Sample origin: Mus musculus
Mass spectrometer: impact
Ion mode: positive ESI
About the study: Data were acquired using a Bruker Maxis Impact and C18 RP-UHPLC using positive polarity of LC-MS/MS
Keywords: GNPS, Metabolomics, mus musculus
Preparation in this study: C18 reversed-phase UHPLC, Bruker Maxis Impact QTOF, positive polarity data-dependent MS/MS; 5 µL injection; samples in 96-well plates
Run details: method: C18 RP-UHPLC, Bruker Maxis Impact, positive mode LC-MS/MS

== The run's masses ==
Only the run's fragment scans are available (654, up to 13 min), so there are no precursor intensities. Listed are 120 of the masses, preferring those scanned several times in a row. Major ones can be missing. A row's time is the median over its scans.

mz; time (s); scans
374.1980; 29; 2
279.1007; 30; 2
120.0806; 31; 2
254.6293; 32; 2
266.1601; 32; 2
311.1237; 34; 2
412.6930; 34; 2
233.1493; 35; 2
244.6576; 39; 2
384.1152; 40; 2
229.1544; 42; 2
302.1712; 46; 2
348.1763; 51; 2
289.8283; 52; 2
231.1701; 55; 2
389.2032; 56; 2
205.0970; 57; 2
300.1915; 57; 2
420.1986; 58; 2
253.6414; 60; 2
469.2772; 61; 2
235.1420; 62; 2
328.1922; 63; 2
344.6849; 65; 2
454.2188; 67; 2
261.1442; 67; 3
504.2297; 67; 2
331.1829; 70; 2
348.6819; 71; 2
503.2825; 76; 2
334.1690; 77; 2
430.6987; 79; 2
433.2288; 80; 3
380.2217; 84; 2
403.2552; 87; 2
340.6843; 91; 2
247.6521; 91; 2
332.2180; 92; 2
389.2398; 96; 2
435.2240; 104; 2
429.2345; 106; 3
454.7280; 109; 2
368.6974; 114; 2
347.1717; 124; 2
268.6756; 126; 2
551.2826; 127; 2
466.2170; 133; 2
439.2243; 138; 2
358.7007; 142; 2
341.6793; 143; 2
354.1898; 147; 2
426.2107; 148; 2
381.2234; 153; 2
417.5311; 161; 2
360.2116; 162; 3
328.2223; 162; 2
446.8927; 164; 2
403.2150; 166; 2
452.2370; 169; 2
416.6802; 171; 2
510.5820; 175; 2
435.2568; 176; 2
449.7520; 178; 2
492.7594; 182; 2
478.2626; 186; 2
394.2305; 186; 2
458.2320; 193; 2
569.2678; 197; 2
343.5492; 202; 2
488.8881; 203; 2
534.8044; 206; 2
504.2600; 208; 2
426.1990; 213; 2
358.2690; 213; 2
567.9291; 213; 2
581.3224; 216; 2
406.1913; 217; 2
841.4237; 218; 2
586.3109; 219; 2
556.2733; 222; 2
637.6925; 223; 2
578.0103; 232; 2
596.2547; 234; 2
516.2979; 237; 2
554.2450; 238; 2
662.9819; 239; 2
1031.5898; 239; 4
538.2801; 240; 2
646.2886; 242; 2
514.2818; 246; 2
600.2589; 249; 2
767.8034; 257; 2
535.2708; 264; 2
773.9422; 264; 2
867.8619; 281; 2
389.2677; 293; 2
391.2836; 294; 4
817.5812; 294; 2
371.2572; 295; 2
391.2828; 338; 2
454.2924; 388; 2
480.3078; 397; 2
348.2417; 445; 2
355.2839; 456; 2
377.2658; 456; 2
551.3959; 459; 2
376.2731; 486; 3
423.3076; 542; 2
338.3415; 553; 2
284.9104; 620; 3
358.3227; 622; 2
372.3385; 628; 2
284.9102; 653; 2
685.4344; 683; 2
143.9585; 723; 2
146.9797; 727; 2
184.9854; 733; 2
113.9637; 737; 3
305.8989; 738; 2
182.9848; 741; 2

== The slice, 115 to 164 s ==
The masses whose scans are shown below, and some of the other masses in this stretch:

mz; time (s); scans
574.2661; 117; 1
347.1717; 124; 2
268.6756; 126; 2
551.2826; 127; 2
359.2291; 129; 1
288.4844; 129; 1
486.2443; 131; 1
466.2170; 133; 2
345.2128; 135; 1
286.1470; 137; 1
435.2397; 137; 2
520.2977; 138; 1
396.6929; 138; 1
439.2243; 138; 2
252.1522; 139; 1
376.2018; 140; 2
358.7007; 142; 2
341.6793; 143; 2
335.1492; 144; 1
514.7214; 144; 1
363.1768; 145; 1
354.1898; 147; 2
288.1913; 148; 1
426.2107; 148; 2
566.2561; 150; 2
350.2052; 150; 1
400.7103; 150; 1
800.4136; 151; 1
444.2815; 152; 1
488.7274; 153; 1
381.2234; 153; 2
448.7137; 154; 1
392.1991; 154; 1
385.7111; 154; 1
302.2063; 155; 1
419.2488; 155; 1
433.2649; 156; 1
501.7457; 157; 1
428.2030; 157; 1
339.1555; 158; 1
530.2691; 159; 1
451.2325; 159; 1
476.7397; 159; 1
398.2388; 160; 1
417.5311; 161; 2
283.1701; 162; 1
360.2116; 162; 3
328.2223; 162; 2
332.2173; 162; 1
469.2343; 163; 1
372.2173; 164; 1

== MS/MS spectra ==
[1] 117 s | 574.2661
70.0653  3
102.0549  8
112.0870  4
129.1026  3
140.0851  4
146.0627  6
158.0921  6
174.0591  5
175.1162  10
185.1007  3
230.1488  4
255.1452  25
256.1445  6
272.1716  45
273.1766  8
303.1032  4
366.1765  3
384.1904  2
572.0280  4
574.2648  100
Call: Low-mass fragments fit 102.0549 C4H8NO2+, 70.0653 C4H8N+. No formula scored well. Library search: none.

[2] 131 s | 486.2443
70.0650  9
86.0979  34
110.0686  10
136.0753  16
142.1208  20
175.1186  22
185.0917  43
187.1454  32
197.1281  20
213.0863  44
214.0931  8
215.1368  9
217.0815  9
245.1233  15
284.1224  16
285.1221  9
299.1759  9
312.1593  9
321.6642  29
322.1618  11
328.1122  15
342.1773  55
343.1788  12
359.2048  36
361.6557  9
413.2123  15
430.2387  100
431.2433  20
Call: Low-mass fragments fit 136.0753 C8H10NO+, 70.0650 C4H8N+. Often a marker: 136.0753 (tyrosine immonium); isomers are possible. No formula scored well. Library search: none.

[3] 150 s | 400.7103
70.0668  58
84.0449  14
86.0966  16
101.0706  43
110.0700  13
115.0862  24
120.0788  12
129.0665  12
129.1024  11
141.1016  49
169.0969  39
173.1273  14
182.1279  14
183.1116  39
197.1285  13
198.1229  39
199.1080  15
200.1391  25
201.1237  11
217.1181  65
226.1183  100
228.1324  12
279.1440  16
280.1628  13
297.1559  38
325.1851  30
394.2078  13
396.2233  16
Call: Low-mass fragments fit 141.1016 C7H13N2O+, 115.0862 C5H11N2O+, 110.0700 C5H8N3+, 101.0706 C4H9N2O+, 86.0966 C5H12N+. Often a marker: 86.0966 (leucine or isoleucine immonium); isomers are possible. No formula scored well. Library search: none.

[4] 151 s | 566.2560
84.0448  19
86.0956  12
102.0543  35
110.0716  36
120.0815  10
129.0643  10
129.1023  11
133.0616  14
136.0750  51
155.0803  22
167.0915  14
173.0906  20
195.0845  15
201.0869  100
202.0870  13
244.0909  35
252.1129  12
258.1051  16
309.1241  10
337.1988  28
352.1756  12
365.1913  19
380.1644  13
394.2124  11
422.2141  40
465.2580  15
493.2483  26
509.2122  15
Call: Tentative composition C24H36N7O9+. Confidence 0.58.
Peaks:
84.0448 = C4H6NO+
86.0956 = C5H12N+
102.0543 = C4H8NO2+
110.0716 = C5H8N3+
136.0750 = C8H10NO+
155.0803 = C7H11N2O2+
173.0906 = C7H13N2O3+
244.0909 = C9H14N3O5+
252.1129 = C15H14N3O+
309.1241 = C21H15N3+•
337.1988 = C19H29O5+
465.2580 = C22H35N5O6+•
509.2122 = C22H31N5O9+•

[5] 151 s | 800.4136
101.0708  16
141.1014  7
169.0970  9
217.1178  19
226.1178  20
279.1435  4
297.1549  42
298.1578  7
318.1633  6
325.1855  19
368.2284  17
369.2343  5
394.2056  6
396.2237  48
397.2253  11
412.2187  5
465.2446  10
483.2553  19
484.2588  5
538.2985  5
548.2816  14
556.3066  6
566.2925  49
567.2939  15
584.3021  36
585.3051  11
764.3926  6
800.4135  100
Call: Tentative composition C34H58N9O13+. Confidence 0.69.
Peaks:
101.0708 = C4H9N2O+
141.1014 = C7H13N2O+
169.0970 = C8H13N2O2+
226.1178 = C10H16N3O3+
764.3926 = C34H54N9O11+ loss of 2 H2O
800.4135 = precursor

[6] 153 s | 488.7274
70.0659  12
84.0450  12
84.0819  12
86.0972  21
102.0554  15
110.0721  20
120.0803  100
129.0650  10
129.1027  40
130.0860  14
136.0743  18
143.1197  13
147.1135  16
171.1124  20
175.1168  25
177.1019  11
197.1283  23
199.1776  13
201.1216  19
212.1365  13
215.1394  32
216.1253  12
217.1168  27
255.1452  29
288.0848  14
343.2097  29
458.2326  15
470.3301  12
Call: Low-mass fragments fit 171.1124 C8H15N2O2+, 130.0860 C6H12NO2+, 129.0650 C5H9N2O2+. No formula scored well. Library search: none.

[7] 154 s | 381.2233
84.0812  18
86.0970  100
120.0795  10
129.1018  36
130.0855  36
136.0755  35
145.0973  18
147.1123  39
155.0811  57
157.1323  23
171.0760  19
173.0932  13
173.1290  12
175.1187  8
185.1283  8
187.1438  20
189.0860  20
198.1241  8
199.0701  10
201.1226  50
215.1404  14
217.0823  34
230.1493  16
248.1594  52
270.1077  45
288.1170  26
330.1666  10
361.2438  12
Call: Low-mass fragments fit 155.0811 C7H11N2O2+, 136.0755 C8H10NO+, 84.0812 C5H10N+. Often a marker: 136.0755 (tyrosine immonium), 84.0812 (lysine or pipecolate immonium); isomers are possible. No formula scored well. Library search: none.

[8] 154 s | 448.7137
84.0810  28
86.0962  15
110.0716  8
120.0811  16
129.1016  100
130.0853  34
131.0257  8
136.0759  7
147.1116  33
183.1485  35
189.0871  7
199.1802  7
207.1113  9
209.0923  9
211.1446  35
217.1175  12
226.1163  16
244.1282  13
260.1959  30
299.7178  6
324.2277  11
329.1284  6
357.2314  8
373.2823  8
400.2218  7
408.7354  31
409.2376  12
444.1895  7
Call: Low-mass fragments fit 136.0759 C8H10NO+, 86.0962 C5H12N+, 84.0810 C5H10N+. Often a marker: 86.0962 (leucine or isoleucine immonium), 84.0810 (lysine or pipecolate immonium); isomers are possible. No formula scored well. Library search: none.

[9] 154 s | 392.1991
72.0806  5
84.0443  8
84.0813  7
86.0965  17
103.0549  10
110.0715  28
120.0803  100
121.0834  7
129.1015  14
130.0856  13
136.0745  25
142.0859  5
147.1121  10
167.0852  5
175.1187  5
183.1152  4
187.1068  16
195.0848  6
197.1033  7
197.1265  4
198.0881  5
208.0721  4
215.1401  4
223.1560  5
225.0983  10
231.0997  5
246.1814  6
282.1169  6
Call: Low-mass fragments fit 86.0965 C5H12N+, 84.0443 C4H6NO+, 72.0806 C4H10N+. Often a marker: 86.0965 (leucine or isoleucine immonium); isomers are possible. No formula scored well. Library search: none.

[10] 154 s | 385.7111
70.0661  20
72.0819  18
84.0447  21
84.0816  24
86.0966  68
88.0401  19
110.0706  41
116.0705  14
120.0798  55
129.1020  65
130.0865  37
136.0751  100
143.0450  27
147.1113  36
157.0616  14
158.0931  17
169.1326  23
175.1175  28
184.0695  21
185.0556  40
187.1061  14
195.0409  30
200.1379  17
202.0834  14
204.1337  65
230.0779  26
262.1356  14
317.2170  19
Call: Low-mass fragments fit 136.0751 C8H10NO+, 130.0865 C6H12NO2+, 116.0705 C5H10NO2+, 110.0706 C5H8N3+, 86.0966 C5H12N+, 84.0447 C4H6NO+. Often a marker: 136.0751 (tyrosine immonium), 110.0706 (histidine immonium), 86.0966 (leucine or isoleucine immonium); isomers are possible. No formula scored well. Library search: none.

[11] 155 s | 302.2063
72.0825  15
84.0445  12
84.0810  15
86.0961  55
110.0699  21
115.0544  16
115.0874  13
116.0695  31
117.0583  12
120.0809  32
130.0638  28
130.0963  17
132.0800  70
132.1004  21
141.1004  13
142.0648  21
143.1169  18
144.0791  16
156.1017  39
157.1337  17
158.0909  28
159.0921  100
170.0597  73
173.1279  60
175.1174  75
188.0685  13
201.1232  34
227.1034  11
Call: Ion C14H28N3O4+, likely [M+H]+ of C14H27N3O4; structure open. This scan alone may not settle the call. Confidence 0.91.
Peaks:
84.0445 = C4H6NO+
84.0810 = C5H10N+
86.0961 = C5H12N+
110.0699 = C5H8N3+ loss of C9H20O4
115.0544 = C9H7+
116.0695 = C5H10NO2+ loss of C9H18N2O2
130.0638 = C9H8N+
130.0963 = C5H12N3O+ loss of C9H16O3
132.0800 = C9H10N+
142.0648 = C10H8N+
143.1169 = C7H15N2O+ loss of C7H13NO3
156.1017 = C8H14NO2+ loss of C6H14N2O2
157.1337 = C8H17N2O+ loss of C6H11NO3
158.0909 = C6H12N3O2+ loss of C8H16O2
173.1279 = C8H17N2O2+ loss of C6H11NO2
201.1232 = C9H17N2O3+ loss of C5H11NO
Structure candidates for C14H27N3O4 [M+H]+, most likely first:
Ala-Leu-Val, CC(C)CC(NC(=O)C(C)N)C(=O)NC(C(=O)O)C(C)C: 0.11
Ala-Ile-Val, CCC(C)C(NC(=O)C(C)N)C(=O)NC(C(=O)O)C(C)C: 0.10
Leu-Ala-Val, CC(C)CC(N)C(=O)NC(C)C(=O)NC(C(=O)O)C(C)C: 0.03
something else: 0.76

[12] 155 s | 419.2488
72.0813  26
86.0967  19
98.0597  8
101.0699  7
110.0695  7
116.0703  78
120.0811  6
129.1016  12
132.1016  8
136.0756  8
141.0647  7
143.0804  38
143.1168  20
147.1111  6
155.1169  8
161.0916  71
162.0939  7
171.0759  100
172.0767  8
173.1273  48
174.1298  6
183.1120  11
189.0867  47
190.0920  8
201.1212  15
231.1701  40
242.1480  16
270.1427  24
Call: [M+H]+ of C18H34N4O7; a weak lead is CC(C)CC(NC(=O)C(NC(=O)C(NC(=O)C(N)CO)C(C)O)C(C)C)C(=O)O or something close to it. Confidence 0.51.
Peaks:
72.0813 = C4H10N+
86.0967 = C5H12N+
98.0597 = C5H8NO+
101.0699 = C4H9N2O+
116.0703 = C5H10NO2+
132.1016 = C6H14NO2+
136.0756 = C8H10NO+
141.0647 = C6H9N2O2+
143.0804 = C6H11N2O2+
143.1168 = C7H15N2O+
155.1169 = C8H15N2O+
161.0916 = C6H13N2O3+
171.0759 = C7H11N2O3+
173.1273 = C8H17N2O2+
183.1120 = C9H15N2O2+
189.0867 = C7H13N2O4+
231.1701 = C11H23N2O3+ loss of C7H12N2O4
242.1480 = C11H20N3O3+ loss of C7H15NO4
270.1427 = C12H20N3O4+ loss of C6H15NO3
Structure candidates for C18H34N4O7 [M+H]+, most likely first:
CC(C)CC(NC(=O)C(NC(=O)C(NC(=O)C(N)CO)C(C)O)C(C)C)C(=O)O: 0.22
CCC(C)C(NC(=O)C(NC(=O)C(NC(=O)C(N)CO)C(C)O)C(C)C)C(=O)O (in silico): 0.04
something else: 0.74

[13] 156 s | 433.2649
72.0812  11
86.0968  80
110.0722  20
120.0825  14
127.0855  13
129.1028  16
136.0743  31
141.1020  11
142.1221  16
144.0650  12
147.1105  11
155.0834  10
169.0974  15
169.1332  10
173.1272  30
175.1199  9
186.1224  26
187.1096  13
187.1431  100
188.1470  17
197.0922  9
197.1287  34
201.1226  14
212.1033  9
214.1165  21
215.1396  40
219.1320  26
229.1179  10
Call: Ion C19H37N4O7+, likely [M+H]+ of C19H36N4O7; structure open. Confidence 0.90.
Peaks:
72.0812 = C4H10N+
86.0968 = C5H12N+
127.0855 = C6H11N2O+
136.0743 = C8H10NO+
141.1020 = C7H13N2O+
142.1221 = C8H16NO+
144.0650 = C6H10NO3+
169.0974 = C8H13N2O2+
169.1332 = C9H17N2O+
173.1272 = C8H17N2O2+
186.1224 = C8H16N3O2+
187.1096 = C11H13N3+•
187.1431 = C9H19N2O2+
197.0922 = C9H13N2O3+
197.1287 = C10H17N2O2+
201.1226 = C9H17N2O3+
219.1320 = C9H19N2O4+
229.1179 = C10H17N2O4+

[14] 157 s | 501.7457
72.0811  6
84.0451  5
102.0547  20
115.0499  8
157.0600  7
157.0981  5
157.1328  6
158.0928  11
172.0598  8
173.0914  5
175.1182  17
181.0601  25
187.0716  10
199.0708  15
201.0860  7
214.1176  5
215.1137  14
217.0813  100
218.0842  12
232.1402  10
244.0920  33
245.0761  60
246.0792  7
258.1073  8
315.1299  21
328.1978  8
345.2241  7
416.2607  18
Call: Low-mass fragments fit 173.0914 C7H13N2O3+, 157.0600 C6H9N2O3+, 115.0499 C4H7N2O2+, 102.0547 C4H8NO2+, 72.0811 C4H10N+. No formula scored well. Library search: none.

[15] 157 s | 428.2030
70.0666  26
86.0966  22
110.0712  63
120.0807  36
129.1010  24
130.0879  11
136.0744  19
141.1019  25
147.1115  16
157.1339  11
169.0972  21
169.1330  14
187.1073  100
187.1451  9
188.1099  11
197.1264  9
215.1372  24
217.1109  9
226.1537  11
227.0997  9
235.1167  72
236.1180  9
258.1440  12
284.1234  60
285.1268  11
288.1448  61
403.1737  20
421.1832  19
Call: Tentative composition C17H35NO9P+. This spectrum alone may not be enough to confirm it.

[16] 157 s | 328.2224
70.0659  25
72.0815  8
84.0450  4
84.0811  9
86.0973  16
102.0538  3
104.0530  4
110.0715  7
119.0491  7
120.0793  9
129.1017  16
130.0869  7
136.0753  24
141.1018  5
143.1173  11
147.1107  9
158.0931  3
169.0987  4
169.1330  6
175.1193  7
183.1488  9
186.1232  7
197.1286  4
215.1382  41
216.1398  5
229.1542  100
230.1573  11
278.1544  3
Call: [M+H]+ of C16H29N3O4; a weak lead is CCC(C)C(NC(=O)C1CCCN1C(=O)C(N)C(C)C)C(=O)O or something close to it. Confidence 0.52.
Peaks:
72.0815 = C4H10N+
84.0450 = C4H6NO+
84.0811 = C5H10N+
110.0715 = C5H8N3+
119.0491 = C8H7O+
136.0753 = C8H10NO+ loss of C8H20N2O3
141.1018 = C7H13N2O+ loss of C9H17NO3
143.1173 = C7H15N2O+ loss of C9H15NO3
169.1330 = C9H17N2O+ loss of C7H13NO3
183.1488 = C10H19N2O+ loss of C6H11NO3
186.1232 = C8H16N3O2+ loss of C8H14O2
215.1382 = C10H19N2O3+ loss of C6H11NO
229.1542 = C11H21N2O3+ loss of C5H9NO
Structure candidates for C16H29N3O4 [M+H]+, most likely first:
CCC(C)C(NC(=O)C1CCCN1C(=O)C(N)C(C)C)C(=O)O: 0.32
Diprotin B, CC(C)CC(NC(=O)C1CCCN1C(=O)C(N)C(C)C)C(=O)O: 0.21
Ile-Pro-Val, CCC(C)C(N)C(=O)N1CCCC1C(=O)NC(C(=O)O)C(C)C: 0.04
something else: 0.43

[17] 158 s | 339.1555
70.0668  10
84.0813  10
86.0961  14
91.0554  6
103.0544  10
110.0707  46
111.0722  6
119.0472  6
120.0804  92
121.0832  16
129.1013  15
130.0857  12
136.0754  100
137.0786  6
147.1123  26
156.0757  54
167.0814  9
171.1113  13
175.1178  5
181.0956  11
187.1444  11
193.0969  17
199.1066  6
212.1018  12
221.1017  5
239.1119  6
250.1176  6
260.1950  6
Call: Precursor loses C6H10O4 to 193.0969, C8H13NO5 to 136.0754. Low-mass fragments fit 156.0757 C6H10N3O2+, 136.0754 C8H10NO+, 130.0857 C6H12NO2+, 110.0707 C5H8N3+, 103.0544 C8H7+, 86.0961 C5H12N+. Often a marker: 136.0754 (tyrosine immonium), 110.0707 (histidine immonium); isomers are possible. Tentative formulas, best first: C17H19N6O2+, score 0.24. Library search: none.

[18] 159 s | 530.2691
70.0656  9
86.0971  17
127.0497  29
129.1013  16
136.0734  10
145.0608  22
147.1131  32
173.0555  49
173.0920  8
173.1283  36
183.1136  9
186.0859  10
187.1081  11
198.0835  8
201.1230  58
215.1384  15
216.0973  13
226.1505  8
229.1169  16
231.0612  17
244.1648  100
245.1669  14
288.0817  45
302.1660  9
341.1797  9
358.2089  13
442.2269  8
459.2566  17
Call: Low-mass fragments fit 127.0497 C5H7N2O2+, 70.0656 C4H8N+. No formula scored well. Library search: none.

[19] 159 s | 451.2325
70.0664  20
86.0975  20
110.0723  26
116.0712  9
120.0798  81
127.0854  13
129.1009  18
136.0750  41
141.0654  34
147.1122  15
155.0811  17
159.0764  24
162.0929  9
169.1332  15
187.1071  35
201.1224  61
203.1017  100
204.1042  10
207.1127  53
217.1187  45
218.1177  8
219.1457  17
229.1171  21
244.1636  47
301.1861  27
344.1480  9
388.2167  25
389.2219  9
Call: Low-mass fragments fit 169.1332 C9H17N2O+, 155.0811 C7H11N2O2+, 141.0654 C6H9N2O2+. Tentative formulas, best first: C25H31N4O4+, score 0.23. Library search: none.

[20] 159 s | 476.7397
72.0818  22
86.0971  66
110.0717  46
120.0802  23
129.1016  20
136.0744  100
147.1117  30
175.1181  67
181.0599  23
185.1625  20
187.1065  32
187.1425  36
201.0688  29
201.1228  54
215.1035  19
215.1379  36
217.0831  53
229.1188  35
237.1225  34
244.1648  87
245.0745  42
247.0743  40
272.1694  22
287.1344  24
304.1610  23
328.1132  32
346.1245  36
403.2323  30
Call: No formula scored well. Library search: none.

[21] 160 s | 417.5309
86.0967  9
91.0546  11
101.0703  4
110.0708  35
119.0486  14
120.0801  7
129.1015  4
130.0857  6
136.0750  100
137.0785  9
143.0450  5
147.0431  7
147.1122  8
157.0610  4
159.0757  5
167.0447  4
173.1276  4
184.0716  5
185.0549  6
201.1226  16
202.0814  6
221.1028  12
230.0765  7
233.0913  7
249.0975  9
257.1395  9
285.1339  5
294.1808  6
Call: Low-mass fragments fit 130.0857 C6H12NO2+, 110.0708 C5H8N3+, 91.0546 C7H7+, 86.0967 C5H12N+. Often a marker: 110.0708 (histidine immonium); isomers are possible. No formula scored well. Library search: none.

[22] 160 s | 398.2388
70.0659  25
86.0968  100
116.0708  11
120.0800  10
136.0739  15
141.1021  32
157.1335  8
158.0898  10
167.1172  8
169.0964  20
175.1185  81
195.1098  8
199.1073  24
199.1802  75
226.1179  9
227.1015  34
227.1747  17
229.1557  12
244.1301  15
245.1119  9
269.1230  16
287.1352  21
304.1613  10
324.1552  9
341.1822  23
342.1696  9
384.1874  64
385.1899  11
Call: Low-mass fragments fit 167.1172 C9H15N2O+, 157.1335 C8H17N2O+, 141.1021 C7H13N2O+, 116.0708 C5H10NO2+, 86.0968 C5H12N+. Often a marker: 86.0968 (leucine or isoleucine immonium); isomers are possible. Tentative formulas, best first: C18H32N5O5+, score 0.13. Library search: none.

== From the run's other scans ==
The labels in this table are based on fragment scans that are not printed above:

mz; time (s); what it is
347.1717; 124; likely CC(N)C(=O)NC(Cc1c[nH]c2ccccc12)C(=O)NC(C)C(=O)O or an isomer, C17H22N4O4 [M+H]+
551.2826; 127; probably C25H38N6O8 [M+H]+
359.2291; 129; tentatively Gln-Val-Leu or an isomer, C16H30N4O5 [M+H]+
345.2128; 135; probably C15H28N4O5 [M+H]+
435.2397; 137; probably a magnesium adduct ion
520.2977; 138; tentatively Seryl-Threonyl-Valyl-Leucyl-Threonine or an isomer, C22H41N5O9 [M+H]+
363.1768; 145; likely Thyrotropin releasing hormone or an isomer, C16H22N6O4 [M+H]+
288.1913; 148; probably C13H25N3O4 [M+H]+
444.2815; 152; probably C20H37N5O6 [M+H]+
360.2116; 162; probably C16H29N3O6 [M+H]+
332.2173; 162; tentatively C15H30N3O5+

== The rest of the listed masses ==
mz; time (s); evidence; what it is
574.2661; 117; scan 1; unknown
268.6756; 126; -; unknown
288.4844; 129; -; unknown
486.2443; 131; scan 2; unknown
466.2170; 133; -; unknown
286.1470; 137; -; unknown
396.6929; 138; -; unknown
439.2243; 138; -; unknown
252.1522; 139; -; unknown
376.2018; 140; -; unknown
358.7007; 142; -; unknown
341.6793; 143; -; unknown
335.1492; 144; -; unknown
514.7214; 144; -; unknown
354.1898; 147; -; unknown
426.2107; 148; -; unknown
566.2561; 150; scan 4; tentatively C24H36N7O9+
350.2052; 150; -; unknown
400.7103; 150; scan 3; unknown
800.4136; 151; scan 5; tentatively C34H58N9O13+
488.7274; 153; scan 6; unknown
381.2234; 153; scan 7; unknown
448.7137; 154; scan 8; unknown
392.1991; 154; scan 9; unknown
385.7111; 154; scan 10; unknown
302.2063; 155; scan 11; probably C14H27N3O4 [M+H]+
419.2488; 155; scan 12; tentatively CC(C)CC(NC(=O)C(NC(=O)C(NC(=O)C(N)CO)C(C)O)C(C)C)C(=O)O or an isomer, C18H34N4O7 [M+H]+
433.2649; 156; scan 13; probably C19H36N4O7 [M+H]+
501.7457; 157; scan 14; unknown
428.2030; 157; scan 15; tentatively C17H35NO9P+
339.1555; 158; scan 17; unknown
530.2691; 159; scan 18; unknown
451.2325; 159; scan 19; unknown
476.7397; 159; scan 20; unknown
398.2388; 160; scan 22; unknown
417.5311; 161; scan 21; unknown
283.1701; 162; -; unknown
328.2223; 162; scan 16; tentatively CCC(C)C(NC(=O)C1CCCN1C(=O)C(N)C(C)C)C(=O)O or an isomer, C16H29N3O4 [M+H]+
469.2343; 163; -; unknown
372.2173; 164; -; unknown